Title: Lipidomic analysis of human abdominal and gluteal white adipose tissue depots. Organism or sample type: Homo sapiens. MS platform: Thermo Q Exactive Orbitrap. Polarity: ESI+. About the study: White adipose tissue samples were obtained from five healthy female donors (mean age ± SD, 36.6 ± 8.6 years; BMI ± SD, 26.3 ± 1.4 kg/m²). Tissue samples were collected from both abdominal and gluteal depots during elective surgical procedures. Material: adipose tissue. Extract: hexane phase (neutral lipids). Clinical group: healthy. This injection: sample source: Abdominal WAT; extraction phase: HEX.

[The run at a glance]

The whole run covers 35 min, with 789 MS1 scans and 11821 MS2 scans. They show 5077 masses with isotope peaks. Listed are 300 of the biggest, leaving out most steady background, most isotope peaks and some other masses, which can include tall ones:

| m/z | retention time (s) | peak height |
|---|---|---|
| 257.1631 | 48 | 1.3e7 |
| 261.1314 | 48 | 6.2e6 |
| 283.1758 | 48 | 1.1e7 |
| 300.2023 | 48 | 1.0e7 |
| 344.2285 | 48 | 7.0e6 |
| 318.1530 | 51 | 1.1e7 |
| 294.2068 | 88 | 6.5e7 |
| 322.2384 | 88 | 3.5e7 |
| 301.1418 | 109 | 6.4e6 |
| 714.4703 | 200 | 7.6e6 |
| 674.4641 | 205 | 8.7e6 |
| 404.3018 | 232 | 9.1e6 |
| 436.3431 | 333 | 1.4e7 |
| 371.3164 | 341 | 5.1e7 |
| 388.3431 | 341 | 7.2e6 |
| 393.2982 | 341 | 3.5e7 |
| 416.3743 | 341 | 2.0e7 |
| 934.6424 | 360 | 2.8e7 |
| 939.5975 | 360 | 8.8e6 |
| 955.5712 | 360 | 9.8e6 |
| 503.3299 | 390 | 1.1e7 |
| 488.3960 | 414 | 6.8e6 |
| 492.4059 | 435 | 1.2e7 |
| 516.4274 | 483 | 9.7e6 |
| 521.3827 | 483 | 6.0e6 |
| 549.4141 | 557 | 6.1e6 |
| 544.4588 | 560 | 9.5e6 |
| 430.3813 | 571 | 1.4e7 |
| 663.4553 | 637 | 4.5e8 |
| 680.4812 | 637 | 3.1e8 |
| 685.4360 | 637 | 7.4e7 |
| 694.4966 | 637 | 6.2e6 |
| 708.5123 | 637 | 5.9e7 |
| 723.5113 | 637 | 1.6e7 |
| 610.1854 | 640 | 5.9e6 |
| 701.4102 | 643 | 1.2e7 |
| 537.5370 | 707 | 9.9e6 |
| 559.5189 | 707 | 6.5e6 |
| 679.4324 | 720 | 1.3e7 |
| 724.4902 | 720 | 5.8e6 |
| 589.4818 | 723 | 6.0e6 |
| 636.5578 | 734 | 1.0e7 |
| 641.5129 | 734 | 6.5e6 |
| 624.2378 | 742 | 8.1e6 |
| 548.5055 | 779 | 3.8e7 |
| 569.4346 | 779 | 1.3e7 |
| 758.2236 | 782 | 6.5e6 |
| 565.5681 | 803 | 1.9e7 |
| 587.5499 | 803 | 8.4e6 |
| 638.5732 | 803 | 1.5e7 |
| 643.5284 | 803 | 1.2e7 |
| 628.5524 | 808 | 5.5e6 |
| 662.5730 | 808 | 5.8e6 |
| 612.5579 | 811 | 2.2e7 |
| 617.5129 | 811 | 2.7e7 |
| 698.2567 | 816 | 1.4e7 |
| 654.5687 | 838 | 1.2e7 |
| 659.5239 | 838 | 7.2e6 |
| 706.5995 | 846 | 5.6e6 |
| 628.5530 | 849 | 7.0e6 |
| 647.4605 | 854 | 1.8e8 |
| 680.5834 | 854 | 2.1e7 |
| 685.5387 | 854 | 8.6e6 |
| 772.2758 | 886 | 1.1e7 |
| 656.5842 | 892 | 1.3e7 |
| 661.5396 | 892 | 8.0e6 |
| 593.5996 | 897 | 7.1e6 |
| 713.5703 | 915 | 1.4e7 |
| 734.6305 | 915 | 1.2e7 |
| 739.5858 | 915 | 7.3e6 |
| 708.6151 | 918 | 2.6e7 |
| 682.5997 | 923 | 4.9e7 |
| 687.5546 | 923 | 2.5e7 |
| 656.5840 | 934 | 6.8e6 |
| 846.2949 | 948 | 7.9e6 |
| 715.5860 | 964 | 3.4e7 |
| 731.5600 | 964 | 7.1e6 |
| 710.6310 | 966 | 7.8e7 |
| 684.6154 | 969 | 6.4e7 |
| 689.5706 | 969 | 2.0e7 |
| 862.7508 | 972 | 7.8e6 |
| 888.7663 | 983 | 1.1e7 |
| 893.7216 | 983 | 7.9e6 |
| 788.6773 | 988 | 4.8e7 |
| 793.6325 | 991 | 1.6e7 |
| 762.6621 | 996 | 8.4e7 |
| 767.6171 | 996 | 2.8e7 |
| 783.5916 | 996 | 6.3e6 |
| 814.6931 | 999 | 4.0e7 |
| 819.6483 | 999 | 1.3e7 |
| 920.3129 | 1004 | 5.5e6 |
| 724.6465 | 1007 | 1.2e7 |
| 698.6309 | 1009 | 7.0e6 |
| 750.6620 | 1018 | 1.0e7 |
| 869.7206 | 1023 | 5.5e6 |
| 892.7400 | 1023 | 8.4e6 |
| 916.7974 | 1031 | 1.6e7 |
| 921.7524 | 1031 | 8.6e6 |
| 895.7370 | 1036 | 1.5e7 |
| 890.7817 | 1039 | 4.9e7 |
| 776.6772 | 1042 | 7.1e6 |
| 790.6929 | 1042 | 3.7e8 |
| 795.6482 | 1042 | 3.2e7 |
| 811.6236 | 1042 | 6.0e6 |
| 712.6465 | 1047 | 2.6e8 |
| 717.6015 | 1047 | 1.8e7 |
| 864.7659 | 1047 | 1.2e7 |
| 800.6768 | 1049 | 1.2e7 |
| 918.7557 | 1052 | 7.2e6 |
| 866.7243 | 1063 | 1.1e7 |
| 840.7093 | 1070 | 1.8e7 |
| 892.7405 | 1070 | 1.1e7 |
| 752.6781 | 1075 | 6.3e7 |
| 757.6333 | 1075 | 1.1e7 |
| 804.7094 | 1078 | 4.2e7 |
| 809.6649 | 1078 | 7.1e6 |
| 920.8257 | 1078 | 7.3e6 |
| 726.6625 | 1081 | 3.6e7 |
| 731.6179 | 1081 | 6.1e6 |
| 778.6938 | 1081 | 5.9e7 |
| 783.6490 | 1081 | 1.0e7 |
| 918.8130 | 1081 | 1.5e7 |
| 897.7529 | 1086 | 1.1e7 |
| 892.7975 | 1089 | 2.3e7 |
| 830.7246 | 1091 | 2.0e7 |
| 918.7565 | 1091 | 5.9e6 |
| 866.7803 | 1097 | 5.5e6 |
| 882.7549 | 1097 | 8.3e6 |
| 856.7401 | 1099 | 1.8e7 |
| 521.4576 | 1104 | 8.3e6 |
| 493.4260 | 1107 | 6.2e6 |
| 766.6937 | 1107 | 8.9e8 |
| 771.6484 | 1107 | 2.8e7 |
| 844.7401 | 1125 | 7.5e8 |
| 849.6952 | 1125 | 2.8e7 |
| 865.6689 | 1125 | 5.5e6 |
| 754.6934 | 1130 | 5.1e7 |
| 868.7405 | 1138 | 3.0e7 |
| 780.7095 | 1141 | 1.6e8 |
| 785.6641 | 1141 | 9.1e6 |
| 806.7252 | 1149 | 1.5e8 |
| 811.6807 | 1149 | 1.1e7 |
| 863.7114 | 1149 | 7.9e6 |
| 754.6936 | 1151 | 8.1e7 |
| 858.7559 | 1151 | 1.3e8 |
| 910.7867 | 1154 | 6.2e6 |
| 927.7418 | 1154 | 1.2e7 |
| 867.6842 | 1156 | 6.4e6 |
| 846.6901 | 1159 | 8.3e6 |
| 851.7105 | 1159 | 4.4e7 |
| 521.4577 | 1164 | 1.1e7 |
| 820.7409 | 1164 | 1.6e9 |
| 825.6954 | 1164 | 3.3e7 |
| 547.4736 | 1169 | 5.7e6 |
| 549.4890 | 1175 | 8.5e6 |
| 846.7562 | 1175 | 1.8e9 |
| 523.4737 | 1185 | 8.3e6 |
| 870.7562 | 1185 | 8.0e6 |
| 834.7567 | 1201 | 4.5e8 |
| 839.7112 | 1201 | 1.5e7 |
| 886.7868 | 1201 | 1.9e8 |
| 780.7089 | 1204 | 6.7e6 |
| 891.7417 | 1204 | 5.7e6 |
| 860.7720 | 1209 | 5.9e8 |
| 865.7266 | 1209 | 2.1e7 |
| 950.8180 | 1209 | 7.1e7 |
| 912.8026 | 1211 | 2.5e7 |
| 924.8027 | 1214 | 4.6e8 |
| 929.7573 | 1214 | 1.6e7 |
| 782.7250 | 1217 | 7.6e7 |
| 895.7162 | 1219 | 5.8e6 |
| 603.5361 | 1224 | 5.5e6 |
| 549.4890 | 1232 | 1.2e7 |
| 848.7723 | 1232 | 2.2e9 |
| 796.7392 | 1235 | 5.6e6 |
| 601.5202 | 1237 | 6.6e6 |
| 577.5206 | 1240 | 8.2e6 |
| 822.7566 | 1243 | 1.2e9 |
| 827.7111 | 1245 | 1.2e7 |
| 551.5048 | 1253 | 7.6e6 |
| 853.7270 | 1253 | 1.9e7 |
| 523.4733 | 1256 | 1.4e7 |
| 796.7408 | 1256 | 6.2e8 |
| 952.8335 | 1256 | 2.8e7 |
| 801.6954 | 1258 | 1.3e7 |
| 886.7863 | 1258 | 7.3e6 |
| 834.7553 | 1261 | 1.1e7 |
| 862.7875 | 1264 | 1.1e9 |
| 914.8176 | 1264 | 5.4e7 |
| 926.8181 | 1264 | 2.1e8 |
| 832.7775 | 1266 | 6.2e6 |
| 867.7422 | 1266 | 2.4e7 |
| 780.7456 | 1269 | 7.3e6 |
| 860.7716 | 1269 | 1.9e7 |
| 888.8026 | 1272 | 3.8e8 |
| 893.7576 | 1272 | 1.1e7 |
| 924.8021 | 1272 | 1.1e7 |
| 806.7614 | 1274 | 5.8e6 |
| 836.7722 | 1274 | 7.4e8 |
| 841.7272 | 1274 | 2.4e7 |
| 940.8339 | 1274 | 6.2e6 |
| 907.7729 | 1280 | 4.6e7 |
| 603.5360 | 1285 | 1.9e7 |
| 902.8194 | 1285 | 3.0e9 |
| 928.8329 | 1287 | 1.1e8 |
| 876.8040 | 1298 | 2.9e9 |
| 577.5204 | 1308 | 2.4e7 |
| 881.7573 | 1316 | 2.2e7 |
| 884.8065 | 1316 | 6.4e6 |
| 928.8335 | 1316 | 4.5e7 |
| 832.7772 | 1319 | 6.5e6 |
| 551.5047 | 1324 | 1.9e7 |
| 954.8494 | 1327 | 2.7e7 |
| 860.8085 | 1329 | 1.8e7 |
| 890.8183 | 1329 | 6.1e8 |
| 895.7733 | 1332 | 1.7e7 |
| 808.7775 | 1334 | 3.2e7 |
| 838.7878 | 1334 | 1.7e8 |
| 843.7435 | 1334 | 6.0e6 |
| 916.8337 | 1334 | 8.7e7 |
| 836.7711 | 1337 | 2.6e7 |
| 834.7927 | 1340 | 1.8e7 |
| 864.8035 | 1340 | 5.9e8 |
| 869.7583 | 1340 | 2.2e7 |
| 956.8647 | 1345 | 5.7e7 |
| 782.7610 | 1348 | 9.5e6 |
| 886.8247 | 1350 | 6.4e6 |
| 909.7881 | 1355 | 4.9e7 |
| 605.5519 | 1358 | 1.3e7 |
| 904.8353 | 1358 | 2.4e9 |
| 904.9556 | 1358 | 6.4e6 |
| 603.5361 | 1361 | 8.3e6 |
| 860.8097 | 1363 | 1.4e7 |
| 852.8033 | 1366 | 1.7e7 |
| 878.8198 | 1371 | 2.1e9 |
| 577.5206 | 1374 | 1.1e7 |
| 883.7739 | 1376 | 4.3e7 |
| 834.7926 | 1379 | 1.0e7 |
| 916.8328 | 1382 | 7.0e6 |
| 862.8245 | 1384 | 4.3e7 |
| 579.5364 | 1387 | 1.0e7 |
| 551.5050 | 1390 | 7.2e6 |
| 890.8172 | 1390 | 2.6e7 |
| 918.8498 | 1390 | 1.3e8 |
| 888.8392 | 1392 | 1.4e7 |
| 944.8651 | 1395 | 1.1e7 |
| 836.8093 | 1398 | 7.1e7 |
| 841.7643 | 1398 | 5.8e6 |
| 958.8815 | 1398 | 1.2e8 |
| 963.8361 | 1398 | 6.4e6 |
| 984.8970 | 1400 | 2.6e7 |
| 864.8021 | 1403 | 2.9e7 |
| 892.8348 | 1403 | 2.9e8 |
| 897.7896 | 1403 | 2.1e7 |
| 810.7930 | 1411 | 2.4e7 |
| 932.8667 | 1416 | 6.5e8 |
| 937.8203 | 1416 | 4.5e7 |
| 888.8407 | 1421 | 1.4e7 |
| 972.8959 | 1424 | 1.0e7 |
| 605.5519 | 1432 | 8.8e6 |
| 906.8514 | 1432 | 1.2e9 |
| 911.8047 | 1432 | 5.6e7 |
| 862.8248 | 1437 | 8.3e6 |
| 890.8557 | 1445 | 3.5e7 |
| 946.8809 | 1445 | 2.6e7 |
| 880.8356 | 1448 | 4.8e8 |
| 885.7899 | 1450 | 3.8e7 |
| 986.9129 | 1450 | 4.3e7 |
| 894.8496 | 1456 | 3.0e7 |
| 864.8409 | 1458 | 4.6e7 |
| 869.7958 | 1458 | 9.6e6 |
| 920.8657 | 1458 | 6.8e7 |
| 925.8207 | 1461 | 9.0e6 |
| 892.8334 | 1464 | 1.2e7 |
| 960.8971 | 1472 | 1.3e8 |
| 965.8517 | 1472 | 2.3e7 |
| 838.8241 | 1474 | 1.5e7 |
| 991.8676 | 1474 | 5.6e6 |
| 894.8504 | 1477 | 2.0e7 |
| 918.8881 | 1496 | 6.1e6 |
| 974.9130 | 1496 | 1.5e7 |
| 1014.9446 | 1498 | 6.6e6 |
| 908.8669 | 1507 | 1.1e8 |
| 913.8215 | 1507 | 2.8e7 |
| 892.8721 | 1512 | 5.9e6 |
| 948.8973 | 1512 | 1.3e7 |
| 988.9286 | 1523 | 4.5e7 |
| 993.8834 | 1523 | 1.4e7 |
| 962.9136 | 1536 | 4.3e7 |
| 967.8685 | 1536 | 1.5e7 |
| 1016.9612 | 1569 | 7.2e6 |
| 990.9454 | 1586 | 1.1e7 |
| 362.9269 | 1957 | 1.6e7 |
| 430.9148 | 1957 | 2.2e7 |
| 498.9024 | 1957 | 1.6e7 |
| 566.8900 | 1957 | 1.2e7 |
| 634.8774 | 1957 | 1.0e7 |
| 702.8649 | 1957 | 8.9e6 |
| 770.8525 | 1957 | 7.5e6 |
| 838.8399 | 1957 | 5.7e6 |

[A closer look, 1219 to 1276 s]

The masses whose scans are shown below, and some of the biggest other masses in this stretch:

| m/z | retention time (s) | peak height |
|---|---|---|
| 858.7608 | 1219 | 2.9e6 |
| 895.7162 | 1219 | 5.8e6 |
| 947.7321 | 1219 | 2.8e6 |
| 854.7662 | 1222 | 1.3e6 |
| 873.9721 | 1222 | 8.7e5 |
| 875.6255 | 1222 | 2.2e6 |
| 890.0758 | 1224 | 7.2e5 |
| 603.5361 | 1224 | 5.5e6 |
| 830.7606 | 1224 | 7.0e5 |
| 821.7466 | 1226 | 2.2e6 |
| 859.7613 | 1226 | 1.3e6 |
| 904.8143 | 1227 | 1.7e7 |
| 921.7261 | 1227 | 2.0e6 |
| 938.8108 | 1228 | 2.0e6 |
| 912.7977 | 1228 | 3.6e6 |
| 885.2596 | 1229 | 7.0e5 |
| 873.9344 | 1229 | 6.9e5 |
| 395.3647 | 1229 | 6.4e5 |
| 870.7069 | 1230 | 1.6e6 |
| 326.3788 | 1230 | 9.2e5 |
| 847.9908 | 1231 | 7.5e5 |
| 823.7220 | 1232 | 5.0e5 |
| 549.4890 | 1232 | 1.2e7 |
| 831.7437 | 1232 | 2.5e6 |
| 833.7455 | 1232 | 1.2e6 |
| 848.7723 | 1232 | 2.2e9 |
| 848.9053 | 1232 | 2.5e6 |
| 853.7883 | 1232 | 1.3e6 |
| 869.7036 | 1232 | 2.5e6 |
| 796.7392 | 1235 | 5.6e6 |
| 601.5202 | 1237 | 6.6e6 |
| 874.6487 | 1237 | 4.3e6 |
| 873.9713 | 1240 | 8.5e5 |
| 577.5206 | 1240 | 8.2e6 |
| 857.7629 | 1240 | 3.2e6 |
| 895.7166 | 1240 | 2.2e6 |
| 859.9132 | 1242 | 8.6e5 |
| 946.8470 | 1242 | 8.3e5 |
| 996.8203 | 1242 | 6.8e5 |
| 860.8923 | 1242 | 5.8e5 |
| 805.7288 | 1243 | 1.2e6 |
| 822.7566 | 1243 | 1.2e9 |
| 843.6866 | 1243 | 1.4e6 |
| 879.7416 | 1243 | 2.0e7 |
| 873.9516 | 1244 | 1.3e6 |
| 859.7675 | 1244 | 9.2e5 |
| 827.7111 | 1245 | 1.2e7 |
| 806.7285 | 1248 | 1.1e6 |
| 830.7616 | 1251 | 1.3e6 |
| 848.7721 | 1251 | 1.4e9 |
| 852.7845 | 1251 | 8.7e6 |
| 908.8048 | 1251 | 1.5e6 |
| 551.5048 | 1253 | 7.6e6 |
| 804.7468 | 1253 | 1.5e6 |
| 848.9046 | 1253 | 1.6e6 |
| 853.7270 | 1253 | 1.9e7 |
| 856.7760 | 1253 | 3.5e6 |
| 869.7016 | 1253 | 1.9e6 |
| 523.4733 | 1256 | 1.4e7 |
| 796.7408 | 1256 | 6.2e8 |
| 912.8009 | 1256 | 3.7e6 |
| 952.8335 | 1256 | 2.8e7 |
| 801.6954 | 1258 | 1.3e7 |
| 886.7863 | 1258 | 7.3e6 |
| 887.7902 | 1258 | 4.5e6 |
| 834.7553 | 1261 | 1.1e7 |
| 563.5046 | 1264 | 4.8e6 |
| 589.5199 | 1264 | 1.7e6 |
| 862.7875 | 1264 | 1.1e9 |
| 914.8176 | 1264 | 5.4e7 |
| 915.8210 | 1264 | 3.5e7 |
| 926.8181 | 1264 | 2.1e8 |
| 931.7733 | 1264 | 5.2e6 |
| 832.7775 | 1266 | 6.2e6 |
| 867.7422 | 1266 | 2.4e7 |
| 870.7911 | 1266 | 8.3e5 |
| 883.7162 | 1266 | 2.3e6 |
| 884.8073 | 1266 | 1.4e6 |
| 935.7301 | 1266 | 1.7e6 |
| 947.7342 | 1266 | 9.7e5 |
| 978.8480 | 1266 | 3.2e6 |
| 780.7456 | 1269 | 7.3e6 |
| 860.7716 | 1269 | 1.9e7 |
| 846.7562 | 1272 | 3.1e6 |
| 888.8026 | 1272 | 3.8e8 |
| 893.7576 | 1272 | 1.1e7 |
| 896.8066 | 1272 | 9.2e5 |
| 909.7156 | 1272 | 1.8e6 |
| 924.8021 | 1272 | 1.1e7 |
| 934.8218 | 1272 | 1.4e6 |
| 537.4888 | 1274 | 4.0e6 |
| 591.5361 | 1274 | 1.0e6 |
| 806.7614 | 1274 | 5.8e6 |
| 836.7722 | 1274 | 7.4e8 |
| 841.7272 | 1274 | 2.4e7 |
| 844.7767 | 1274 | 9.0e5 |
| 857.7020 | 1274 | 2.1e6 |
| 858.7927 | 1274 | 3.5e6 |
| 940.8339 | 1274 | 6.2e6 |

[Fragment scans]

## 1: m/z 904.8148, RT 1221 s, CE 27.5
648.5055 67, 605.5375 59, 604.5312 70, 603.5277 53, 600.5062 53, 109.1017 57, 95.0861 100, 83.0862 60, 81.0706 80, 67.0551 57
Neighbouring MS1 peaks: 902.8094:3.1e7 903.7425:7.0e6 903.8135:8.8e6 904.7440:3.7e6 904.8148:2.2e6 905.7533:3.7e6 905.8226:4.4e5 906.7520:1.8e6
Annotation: Tentative composition C57H108NO6+. What was isolated is the M+2 isotope of that ion. (p = 0.65) The spectrum may be mixed.

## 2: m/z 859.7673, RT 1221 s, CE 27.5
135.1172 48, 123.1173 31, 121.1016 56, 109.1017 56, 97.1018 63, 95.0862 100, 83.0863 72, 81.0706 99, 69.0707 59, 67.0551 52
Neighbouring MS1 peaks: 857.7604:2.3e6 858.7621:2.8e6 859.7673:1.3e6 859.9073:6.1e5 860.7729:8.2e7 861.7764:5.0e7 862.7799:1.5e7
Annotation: Tentative composition C55H101O6+.

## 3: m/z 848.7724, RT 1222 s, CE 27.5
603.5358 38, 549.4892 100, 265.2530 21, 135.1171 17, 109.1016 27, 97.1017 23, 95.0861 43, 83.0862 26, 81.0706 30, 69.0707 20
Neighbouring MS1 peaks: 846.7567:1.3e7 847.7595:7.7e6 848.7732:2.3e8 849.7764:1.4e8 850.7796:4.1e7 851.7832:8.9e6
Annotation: Fragments: 549.4892 C35H65O4+, 109.1016 C8H13+, 95.0861 C7H11+, 81.0706 C6H9+. triacylglycerol; TG 50:2; C53H98O6; [M+NH4]+. Only the total of carbons and double bonds is known.

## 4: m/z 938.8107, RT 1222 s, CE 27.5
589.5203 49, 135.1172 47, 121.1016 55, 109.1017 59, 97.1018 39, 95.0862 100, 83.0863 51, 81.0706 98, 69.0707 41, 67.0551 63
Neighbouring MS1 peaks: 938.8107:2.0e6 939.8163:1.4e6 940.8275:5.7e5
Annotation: Tentative composition C60H106NO6+.

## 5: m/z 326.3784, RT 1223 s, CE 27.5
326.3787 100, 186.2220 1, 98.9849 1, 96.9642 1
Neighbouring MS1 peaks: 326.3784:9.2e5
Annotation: Tentative composition C22H48N+.

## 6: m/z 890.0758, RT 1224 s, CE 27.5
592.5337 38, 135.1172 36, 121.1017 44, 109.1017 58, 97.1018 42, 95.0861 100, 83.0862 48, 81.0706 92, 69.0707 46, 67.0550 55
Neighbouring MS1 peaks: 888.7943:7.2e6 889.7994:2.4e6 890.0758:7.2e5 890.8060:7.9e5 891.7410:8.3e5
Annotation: Small ions: 109.1017 C8H13+, 95.0861 C7H11+, 83.0862 C6H11+, 81.0706 C6H9+, 67.0550 C5H7+. Formula: undetermined. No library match. The spectrum may be mixed.

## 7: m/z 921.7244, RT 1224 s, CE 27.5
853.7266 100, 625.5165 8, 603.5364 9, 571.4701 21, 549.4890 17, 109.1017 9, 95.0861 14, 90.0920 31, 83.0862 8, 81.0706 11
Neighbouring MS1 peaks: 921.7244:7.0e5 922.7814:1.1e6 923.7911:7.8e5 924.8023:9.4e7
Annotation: Small ions: 109.1017 C8H13+, 95.0861 C7H11+, 90.0920 C4H12NO+, 83.0862 C6H11+, 81.0706 C6H9+. Formula: undetermined. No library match.

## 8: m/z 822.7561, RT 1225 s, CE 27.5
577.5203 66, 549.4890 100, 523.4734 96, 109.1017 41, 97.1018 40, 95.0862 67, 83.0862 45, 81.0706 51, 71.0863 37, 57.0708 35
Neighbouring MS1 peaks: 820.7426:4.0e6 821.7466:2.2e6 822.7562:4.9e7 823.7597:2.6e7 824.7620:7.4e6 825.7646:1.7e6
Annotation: triacylglycerol; TG 48:1; C51H96O6; [M+NH4]+.

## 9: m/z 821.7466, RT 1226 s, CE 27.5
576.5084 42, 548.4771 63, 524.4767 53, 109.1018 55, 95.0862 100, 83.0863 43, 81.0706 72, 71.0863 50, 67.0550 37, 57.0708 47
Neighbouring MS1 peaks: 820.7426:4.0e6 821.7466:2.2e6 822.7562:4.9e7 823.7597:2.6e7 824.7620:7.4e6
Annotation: Tentative composition C51H98NO6+.

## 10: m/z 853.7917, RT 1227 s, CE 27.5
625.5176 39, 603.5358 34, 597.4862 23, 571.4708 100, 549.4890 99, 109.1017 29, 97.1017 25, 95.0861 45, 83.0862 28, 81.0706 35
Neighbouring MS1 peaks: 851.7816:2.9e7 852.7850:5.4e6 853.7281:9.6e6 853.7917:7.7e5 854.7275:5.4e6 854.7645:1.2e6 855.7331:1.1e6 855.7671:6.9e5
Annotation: Small ions: 109.1017 C8H13+, 97.1017 C7H13+, 95.0861 C7H11+, 83.0862 C6H11+, 81.0706 C6H9+. Formula: undetermined. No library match. The spectrum may be mixed.

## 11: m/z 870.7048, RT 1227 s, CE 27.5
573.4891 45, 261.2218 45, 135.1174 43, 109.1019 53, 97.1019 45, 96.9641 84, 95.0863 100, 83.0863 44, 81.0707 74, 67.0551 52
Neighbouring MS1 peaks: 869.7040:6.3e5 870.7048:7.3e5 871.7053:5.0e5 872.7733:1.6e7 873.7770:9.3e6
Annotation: Small ions: 109.1019 C8H13+, 97.1019 C7H13+, 95.0863 C7H11+, 81.0707 C6H9+, 67.0551 C5H7+. Formula: undetermined. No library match.

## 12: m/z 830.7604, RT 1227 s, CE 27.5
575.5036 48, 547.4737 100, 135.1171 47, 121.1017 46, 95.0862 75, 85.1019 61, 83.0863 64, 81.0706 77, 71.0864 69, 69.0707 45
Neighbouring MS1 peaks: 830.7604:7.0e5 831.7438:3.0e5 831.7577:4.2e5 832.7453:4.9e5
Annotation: Ion C53H100NO5+, likely [M+NH4]+ of C53H96O5; structure open. (p = 0.94) Likely class: Glycerolipids.

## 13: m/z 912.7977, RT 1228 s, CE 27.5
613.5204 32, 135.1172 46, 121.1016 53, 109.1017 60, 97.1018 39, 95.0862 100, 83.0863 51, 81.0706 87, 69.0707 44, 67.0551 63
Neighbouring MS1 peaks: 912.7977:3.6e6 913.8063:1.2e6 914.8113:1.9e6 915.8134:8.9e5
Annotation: Tentative composition C56H107NNaO6+. Another ion of the same compound would help confirm this. (p = 0.88)

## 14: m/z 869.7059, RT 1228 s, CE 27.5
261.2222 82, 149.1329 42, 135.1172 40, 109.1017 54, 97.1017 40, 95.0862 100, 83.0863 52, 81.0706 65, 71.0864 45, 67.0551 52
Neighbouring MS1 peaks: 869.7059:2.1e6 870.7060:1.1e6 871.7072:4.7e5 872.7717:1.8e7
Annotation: Elutes with scan 3, and the two masses fit one molecule, C53H98O6, as [M+NH4]+ there and [M+K]+ here. From this scan alone: Small ions: 109.1017 C8H13+, 95.0862 C7H11+, 83.0863 C6H11+, 81.0706 C6H9+, 67.0551 C5H7+. Formula: undetermined. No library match.

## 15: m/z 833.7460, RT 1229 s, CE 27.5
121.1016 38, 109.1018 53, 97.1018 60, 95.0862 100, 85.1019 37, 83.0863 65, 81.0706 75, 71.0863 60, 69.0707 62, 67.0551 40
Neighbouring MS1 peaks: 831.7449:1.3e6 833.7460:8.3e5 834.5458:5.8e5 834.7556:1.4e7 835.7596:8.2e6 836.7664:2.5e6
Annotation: Small ions: 97.1018 C7H13+, 95.0862 C7H11+, 83.0863 C6H11+, 81.0706 C6H9+, 69.0707 C5H9+. Formula: undetermined. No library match.

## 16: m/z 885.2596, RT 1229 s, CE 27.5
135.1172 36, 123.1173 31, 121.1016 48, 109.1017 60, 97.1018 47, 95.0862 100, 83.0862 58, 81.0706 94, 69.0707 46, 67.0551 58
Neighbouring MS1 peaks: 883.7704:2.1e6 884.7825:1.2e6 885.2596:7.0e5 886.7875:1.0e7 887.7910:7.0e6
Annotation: Small ions: 109.1017 C8H13+, 95.0862 C7H11+, 83.0862 C6H11+, 81.0706 C6H9+, 67.0551 C5H7+. Formula: undetermined. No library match. The spectrum may be mixed.

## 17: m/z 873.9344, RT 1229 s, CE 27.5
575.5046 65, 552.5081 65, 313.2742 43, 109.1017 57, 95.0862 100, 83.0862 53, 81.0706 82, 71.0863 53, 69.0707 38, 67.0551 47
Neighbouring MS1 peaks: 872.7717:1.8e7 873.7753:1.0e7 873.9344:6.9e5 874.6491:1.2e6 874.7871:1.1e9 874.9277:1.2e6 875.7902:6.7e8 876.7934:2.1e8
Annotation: Small ions: 109.1017 C8H13+, 95.0862 C7H11+, 83.0862 C6H11+, 81.0706 C6H9+, 71.0863 C5H11+. Formula: undetermined. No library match. The spectrum may be mixed.

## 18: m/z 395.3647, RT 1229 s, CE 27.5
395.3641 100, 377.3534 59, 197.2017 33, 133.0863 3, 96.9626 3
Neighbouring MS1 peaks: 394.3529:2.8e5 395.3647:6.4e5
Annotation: Tentative composition C24H47N2O2+. (p = 0.78).
Ranked candidates for C24H46N2O2 [M+H]+:
- 1,14-diazacyclohexacosane-2,15-dione, O=C1CCCCCCCCCCCNC(=O)CCCCCCCCCCCN1: 0.35
- other: 0.65

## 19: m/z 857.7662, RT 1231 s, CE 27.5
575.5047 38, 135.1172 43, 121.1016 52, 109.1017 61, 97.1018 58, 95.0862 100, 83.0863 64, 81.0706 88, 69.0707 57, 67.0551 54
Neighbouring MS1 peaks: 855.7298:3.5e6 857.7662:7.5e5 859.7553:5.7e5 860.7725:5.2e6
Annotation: Small ions: 109.1017 C8H13+, 97.1018 C7H13+, 95.0862 C7H11+, 83.0863 C6H11+, 81.0706 C6H9+. Formula: undetermined. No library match.

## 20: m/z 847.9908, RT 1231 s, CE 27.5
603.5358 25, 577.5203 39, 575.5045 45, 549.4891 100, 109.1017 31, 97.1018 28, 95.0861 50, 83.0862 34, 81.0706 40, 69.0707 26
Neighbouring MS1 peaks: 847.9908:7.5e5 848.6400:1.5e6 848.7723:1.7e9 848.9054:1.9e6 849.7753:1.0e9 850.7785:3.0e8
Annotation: Small ions: 109.1017 C8H13+, 97.1018 C7H13+, 95.0861 C7H11+, 83.0862 C6H11+, 81.0706 C6H9+. Formula: undetermined. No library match. The spectrum may be mixed.

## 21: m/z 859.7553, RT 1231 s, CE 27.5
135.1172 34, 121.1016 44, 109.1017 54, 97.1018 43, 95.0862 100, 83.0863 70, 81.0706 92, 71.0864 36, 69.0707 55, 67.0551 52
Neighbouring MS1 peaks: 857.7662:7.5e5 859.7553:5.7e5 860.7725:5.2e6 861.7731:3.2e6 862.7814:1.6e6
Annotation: Small ions: 109.1017 C8H13+, 95.0862 C7H11+, 83.0863 C6H11+, 81.0706 C6H9+, 69.0707 C5H9+. Formula: undetermined. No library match.

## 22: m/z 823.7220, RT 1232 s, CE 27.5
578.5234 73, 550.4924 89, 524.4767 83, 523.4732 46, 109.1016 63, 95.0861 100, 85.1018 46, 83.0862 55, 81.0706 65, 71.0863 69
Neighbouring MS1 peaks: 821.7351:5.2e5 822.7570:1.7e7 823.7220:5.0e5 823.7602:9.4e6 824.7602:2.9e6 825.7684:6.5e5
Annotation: Small ions: 109.1016 C8H13+, 95.0861 C7H11+, 83.0862 C6H11+, 81.0706 C6H9+, 71.0863 C5H11+. Formula: undetermined. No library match. The spectrum may be mixed.

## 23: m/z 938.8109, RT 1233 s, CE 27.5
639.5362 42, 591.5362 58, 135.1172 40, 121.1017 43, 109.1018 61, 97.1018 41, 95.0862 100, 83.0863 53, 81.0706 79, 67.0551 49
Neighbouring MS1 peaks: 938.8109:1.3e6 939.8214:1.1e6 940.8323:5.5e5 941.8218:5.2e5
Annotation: Tentative composition C60H106NO6+.

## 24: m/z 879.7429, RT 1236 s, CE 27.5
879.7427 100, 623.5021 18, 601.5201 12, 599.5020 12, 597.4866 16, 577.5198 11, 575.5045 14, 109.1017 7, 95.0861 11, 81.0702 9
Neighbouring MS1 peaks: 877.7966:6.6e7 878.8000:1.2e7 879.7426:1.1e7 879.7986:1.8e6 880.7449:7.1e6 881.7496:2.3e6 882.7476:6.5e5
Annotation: Ion formula C55H100NaO6+; adduct and structure open. (p = 0.97) Likely class: Glycerolipids.

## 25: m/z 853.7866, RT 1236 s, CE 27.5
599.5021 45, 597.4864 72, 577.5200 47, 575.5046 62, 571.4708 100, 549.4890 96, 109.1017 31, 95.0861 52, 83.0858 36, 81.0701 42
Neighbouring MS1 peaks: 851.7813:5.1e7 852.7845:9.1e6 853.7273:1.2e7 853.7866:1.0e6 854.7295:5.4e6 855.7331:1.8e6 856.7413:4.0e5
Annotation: Small ions: 109.1017 C8H13+, 95.0861 C7H11+, 83.0858 C6H11+, 81.0701 C6H9+. Formula: undetermined. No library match. The spectrum may be mixed.

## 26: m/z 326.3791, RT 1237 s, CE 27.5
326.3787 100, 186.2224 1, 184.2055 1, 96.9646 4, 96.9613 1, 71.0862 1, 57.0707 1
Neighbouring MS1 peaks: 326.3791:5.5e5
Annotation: Tentative composition C22H48N+.

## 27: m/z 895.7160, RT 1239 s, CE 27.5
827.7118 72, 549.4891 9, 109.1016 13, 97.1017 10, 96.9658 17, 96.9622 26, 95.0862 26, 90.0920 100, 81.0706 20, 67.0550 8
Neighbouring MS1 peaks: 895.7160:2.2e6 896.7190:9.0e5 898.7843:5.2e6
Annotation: Appears at about the same time as scan 24, and the two masses fit one molecule, C55H100O6, as [M+Na]+ there and [M+K]+ here. So this ion is probably C55H100KO6+.

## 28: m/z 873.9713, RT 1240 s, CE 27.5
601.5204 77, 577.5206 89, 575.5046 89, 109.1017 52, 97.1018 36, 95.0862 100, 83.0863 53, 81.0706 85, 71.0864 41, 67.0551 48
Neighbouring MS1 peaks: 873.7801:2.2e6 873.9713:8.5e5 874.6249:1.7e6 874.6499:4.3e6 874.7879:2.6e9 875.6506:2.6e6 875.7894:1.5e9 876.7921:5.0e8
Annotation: Small ions: 109.1017 C8H13+, 95.0862 C7H11+, 83.0863 C6H11+, 81.0706 C6H9+, 67.0551 C5H7+. Formula: undetermined. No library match. The spectrum may be mixed.

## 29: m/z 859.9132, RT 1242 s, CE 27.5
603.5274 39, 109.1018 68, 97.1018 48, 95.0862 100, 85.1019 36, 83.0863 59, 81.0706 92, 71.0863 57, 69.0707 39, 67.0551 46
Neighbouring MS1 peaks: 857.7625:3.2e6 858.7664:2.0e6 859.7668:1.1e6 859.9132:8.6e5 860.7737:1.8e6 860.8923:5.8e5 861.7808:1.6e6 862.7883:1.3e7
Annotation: Small ions: 109.1018 C8H13+, 95.0862 C7H11+, 83.0863 C6H11+, 81.0706 C6H9+, 71.0863 C5H11+. Formula: undetermined. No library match. The spectrum may be mixed.

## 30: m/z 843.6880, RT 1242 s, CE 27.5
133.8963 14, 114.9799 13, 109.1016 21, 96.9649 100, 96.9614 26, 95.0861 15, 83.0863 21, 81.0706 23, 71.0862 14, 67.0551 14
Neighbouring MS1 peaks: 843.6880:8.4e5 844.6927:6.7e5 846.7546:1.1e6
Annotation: This mass peaks at the same time as that of scan 8, and together they fit one molecule, C51H96O6, as [M+NH4]+ there and [M+K]+ here. From this scan alone: Small ions: 109.1016 C8H13+, 95.0861 C7H11+, 83.0863 C6H11+, 81.0706 C6H9+, 67.0551 C5H7+. Formula: undetermined. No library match.

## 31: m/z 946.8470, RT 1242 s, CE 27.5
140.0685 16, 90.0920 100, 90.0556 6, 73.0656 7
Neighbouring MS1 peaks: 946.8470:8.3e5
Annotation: Tentative composition C59H112NO7+. Another ion of the same compound would help confirm this. (p = 0.53)

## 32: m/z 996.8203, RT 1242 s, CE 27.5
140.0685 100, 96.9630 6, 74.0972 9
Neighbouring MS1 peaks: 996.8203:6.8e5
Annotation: Tentative composition C60H111NNaO8+. Another ion of the same compound would help confirm this. (p = 0.60)

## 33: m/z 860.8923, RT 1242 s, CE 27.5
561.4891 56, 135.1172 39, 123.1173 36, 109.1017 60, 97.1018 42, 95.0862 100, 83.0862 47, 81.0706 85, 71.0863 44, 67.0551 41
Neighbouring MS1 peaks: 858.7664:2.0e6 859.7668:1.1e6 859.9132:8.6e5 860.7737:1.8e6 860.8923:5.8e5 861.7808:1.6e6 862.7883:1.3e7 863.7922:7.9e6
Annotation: Small ions: 109.1017 C8H13+, 95.0862 C7H11+, 83.0862 C6H11+, 81.0706 C6H9+, 71.0863 C5H11+. Formula: undetermined. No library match. The spectrum may be mixed.

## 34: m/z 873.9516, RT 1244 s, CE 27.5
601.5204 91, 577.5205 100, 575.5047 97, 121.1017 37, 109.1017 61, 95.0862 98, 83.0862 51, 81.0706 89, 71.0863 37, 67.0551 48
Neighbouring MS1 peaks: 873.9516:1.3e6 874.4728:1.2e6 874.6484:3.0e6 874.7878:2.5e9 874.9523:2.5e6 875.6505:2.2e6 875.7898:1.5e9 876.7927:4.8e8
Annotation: Small ions: 109.1017 C8H13+, 95.0862 C7H11+, 83.0862 C6H11+, 81.0706 C6H9+, 67.0551 C5H7+. Formula: undetermined. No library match.

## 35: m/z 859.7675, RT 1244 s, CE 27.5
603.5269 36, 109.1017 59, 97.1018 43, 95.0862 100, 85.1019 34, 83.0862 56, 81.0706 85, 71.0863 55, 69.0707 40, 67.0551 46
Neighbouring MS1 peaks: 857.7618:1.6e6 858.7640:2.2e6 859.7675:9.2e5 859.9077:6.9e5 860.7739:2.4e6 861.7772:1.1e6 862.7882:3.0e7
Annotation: Tentative composition C55H101O6+.

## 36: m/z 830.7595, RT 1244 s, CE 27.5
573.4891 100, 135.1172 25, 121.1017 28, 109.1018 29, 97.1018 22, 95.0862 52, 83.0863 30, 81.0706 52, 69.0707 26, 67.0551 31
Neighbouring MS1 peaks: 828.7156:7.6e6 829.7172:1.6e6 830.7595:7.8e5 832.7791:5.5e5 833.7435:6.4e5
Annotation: Fragments: 573.4891 C37H65O4+, 109.1018 C8H13+, 95.0862 C7H11+, 83.0863 C6H11+, 81.0706 C6H9+, 67.0551 C5H7+. Tentative composition C53H100NO5+.

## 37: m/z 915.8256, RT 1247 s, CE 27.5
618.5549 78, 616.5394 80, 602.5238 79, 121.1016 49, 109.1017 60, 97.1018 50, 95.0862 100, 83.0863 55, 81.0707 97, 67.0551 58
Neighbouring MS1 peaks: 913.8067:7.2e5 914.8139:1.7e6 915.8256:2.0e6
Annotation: Tentative composition C58H108NO6+.

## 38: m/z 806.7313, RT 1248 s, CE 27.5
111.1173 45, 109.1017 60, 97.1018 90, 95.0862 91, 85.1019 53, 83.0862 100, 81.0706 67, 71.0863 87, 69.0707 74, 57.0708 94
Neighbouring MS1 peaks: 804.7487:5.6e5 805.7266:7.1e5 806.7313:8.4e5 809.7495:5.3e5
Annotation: Tentative composition C51H97O6+.

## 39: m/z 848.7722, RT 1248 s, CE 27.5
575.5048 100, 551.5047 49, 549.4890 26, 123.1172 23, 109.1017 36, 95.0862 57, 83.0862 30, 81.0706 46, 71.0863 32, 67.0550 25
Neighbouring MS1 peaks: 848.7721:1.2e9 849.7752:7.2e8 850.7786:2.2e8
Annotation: Fragment formulas: 575.5048 C37H67O4+, 551.5047 C35H67O4+, 95.0862 C7H11+. [M+NH4]+ of TG 50:2, C53H98O6 (rule-based lipid annotation).

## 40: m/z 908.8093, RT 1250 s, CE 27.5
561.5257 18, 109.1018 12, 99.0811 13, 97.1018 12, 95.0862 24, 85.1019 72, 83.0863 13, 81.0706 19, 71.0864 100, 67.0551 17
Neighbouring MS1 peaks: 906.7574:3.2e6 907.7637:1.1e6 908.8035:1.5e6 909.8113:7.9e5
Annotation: Ion C59H106NO5+, likely [M+NH4]+ of C59H102O5; structure open. (p = 0.92) Likely class: Glycerolipids. This scan alone may not settle the call.

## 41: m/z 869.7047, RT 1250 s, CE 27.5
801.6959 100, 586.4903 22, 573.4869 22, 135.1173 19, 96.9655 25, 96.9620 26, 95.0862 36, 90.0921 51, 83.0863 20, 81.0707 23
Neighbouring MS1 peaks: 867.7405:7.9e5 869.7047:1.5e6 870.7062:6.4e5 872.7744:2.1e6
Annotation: Comes out with scan 39, and together they fit one molecule, C53H98O6, as [M+NH4]+ there and [M+K]+ here. That would make the ion C53H98KO6+.

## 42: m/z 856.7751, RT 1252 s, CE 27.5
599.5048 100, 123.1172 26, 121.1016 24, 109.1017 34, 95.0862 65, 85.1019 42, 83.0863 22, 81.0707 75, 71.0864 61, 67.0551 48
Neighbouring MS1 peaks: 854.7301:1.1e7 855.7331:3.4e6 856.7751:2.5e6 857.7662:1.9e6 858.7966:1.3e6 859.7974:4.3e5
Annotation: Small ions: 95.0862 C7H11+, 85.1019 C6H13+, 81.0707 C6H9+, 71.0864 C5H11+, 67.0551 C5H7+. Formula: undetermined. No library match. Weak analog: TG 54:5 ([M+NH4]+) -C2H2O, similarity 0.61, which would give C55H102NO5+.

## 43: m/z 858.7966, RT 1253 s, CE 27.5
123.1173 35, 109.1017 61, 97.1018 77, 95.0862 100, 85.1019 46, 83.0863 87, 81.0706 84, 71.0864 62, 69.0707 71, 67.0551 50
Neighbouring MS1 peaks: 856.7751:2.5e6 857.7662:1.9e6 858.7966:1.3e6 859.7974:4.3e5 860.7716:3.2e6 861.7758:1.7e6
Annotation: Fragment formulas: 95.0862 C7H11+, 83.0863 C6H11+, 81.0706 C6H9+. Tentative composition C55H104NO5+. (p = 0.69)

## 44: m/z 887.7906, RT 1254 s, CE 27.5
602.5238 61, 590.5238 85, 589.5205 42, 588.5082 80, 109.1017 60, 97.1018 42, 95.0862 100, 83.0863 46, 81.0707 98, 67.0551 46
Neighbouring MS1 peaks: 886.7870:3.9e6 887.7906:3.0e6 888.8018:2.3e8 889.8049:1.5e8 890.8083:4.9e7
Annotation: Tentative composition C56H104NO6+.

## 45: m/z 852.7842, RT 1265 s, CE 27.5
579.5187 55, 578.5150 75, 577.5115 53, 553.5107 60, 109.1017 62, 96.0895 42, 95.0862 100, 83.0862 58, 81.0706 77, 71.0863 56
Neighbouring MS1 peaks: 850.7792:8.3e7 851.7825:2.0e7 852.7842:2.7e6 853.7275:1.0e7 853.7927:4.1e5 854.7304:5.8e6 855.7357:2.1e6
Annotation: Small ions: 109.1017 C8H13+, 95.0862 C7H11+, 83.0862 C6H11+, 81.0706 C6H9+, 71.0863 C5H11+. Formula: undetermined. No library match.

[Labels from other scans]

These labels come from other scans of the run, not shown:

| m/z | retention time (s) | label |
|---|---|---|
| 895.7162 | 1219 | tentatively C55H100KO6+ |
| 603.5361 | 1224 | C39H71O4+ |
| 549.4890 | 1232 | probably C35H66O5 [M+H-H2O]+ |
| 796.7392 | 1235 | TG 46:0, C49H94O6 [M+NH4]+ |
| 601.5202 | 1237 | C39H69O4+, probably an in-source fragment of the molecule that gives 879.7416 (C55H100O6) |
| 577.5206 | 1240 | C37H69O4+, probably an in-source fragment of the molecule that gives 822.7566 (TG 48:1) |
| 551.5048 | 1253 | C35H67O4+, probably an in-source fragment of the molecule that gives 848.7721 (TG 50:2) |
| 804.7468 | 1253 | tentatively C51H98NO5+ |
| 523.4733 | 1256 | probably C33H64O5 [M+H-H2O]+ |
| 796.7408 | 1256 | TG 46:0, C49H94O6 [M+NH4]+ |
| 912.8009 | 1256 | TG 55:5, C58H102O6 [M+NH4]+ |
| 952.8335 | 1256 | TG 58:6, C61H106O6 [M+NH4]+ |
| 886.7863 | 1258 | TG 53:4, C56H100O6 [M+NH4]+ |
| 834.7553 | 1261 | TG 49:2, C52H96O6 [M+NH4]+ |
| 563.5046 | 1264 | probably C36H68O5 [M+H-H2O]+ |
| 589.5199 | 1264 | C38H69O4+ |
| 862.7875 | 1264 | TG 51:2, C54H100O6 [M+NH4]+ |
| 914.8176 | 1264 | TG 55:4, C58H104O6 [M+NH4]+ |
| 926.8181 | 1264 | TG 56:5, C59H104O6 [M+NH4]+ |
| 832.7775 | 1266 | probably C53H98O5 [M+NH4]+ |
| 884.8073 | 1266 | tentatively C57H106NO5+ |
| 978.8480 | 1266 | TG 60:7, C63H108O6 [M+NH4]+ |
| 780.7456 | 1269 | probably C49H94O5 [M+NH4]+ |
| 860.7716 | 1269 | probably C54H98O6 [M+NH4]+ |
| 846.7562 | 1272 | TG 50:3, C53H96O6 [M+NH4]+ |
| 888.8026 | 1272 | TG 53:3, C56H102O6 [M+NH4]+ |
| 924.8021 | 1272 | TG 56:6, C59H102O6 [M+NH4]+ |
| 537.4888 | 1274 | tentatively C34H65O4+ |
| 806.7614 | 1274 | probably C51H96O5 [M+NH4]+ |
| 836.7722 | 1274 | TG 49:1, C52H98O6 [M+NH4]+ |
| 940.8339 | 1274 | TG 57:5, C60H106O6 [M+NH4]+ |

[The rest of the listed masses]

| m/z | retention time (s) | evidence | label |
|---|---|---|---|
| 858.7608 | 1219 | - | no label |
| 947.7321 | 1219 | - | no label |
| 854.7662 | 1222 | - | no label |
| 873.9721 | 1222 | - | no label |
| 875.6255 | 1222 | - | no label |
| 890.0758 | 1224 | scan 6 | no label |
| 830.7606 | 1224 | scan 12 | probably C53H96O5 [M+NH4]+ |
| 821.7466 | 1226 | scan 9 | perhaps an isotope peak of C51H98NO6+ |
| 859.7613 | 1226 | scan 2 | perhaps an isotope peak of C55H101O6+ |
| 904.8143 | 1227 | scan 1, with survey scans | probably an isotope peak of 900.8022 |
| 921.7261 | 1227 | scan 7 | no label |
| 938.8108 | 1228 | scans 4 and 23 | perhaps an isotope peak of C60H106NO6+ |
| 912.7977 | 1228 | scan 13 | tentatively C56H107NNaO6+ |
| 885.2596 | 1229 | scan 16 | no label |
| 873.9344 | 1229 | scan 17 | no label |
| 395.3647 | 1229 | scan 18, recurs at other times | tentatively C24H47N2O2+ (perhaps background, or a peak's tail) |
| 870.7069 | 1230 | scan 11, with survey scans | probably an isotope peak of 869.7036 |
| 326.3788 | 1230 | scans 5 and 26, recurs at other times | tentatively C22H48N+ (perhaps background, or a peak's tail) |
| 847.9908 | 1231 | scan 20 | no label |
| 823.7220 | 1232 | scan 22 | no label |
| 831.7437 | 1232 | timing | probably [M+H]+ of the molecule that gives 848.7723 (TG 50:2) |
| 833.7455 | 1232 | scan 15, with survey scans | probably an isotope peak of 831.7437 |
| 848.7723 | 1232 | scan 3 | TG 50:2, C53H98O6 [M+NH4]+ |
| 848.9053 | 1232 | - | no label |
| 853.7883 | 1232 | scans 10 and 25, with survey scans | probably an isotope peak of 848.7723 |
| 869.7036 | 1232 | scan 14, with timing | probably [M+K]+ of the molecule that gives 848.7723 (TG 50:2) |
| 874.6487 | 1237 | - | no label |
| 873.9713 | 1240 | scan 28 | no label |
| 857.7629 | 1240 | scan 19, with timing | probably [M+H]+ of the molecule that gives 879.7416 (C55H100O6) |
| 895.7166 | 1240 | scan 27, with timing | probably [M+K]+ of the molecule that gives 879.7416 (C55H100O6) |
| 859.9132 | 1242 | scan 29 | no label |
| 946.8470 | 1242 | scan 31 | tentatively C59H112NO7+ |
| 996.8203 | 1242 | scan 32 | tentatively C60H111NNaO8+ |
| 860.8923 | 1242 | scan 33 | no label |
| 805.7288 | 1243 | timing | probably [M+H]+ of the molecule that gives 822.7566 (TG 48:1) |
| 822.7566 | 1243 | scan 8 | TG 48:1, C51H96O6 [M+NH4]+ |
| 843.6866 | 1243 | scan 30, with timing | probably [M+K]+ of the molecule that gives 822.7566 (TG 48:1) |
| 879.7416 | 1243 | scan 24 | C55H100NaO6+, which with 857.7629, 895.7166 and 601.5202 fits [M+Na]+ of C55H100O6 |
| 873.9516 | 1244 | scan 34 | no label |
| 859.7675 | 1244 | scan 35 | perhaps an isotope peak of C55H101O6+ |
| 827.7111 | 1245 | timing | probably [M+Na]+ of the molecule that gives 822.7566 (TG 48:1) |
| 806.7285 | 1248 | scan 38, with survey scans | probably an isotope peak of 805.7288 |
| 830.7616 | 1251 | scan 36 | tentatively C53H100NO5+ |
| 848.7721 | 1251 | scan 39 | TG 50:2, C53H98O6 [M+NH4]+ |
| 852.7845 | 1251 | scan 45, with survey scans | probably an isotope peak of 848.7721 |
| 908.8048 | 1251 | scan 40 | probably C59H102O5 [M+NH4]+ |
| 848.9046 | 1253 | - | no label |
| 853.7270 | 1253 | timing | probably [M+Na]+ of the molecule that gives 848.7721 (TG 50:2) |
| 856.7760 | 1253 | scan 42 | no label |
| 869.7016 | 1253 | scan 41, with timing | probably [M+K]+ of the molecule that gives 848.7721 (TG 50:2) |
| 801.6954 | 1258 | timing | probably [M+Na]+ of the molecule that gives 796.7408 (TG 46:0) |
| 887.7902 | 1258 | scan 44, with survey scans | probably an isotope peak of 886.7863 |
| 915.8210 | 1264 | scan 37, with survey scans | probably an isotope peak of 914.8176 |
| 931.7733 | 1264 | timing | probably [M+Na]+ of the molecule that gives 926.8181 (TG 56:5) |
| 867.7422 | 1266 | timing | probably [M+Na]+ of the molecule that gives 862.7875 (TG 51:2) |
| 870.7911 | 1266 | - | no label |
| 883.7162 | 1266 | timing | probably [M+K]+ of the molecule that gives 862.7875 (TG 51:2) |
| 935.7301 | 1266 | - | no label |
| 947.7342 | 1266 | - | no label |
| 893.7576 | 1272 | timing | probably [M+Na]+ of the molecule that gives 888.8026 (TG 53:3) |
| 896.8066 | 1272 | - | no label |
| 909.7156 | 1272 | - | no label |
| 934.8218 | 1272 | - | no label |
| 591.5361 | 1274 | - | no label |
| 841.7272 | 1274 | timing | probably [M+Na]+ of the molecule that gives 836.7722 (TG 49:1) |
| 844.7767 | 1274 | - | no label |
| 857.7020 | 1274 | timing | probably [M+K]+ of the molecule that gives 836.7722 (TG 49:1) |
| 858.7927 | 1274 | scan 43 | tentatively C55H104NO5+ |

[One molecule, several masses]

- At 1232 s, 3 masses probably come from one molecule, TG 50:2 (C53H98O6): 848.7723 [M+NH4]+, 831.7437 [M+H]+ and 869.7036 [M+K]+.
- At 1243 s, 5 masses probably come from one molecule, TG 48:1 (C51H96O6): 822.7566 [M+NH4]+, 805.7288 [M+H]+, 827.7111 [M+Na]+, 843.6866 [M+K]+ and 577.5206 fragment.
- At 1243 s, 4 masses probably come from one molecule, C55H100O6: 879.7416 [M+Na]+, 857.7629 [M+H]+, 895.7166 [M+K]+ and 601.5202 fragment.
- At 1251 s, 4 masses probably come from one molecule, TG 50:2 (C53H98O6): 848.7721 [M+NH4]+, 853.7270 [M+Na]+, 869.7016 [M+K]+ and 551.5048 fragment.
- At 1256 s, 2 masses probably come from one molecule, TG 46:0 (C49H94O6): 796.7408 [M+NH4]+ and 801.6954 [M+Na]+.
- At 1264 s, 3 masses probably come from one molecule, TG 51:2 (C54H100O6): 862.7875 [M+NH4]+, 867.7422 [M+Na]+ and 883.7162 [M+K]+.
- At 1264 s, 2 masses probably come from one molecule, TG 56:5 (C59H104O6): 926.8181 [M+NH4]+ and 931.7733 [M+Na]+.
- At 1272 s, 2 masses probably come from one molecule, TG 53:3 (C56H102O6): 888.8026 [M+NH4]+ and 893.7576 [M+Na]+.
- At 1274 s, 3 masses probably come from one molecule, TG 49:1 (C52H98O6): 836.7722 [M+NH4]+, 841.7272 [M+Na]+ and 857.7020 [M+K]+.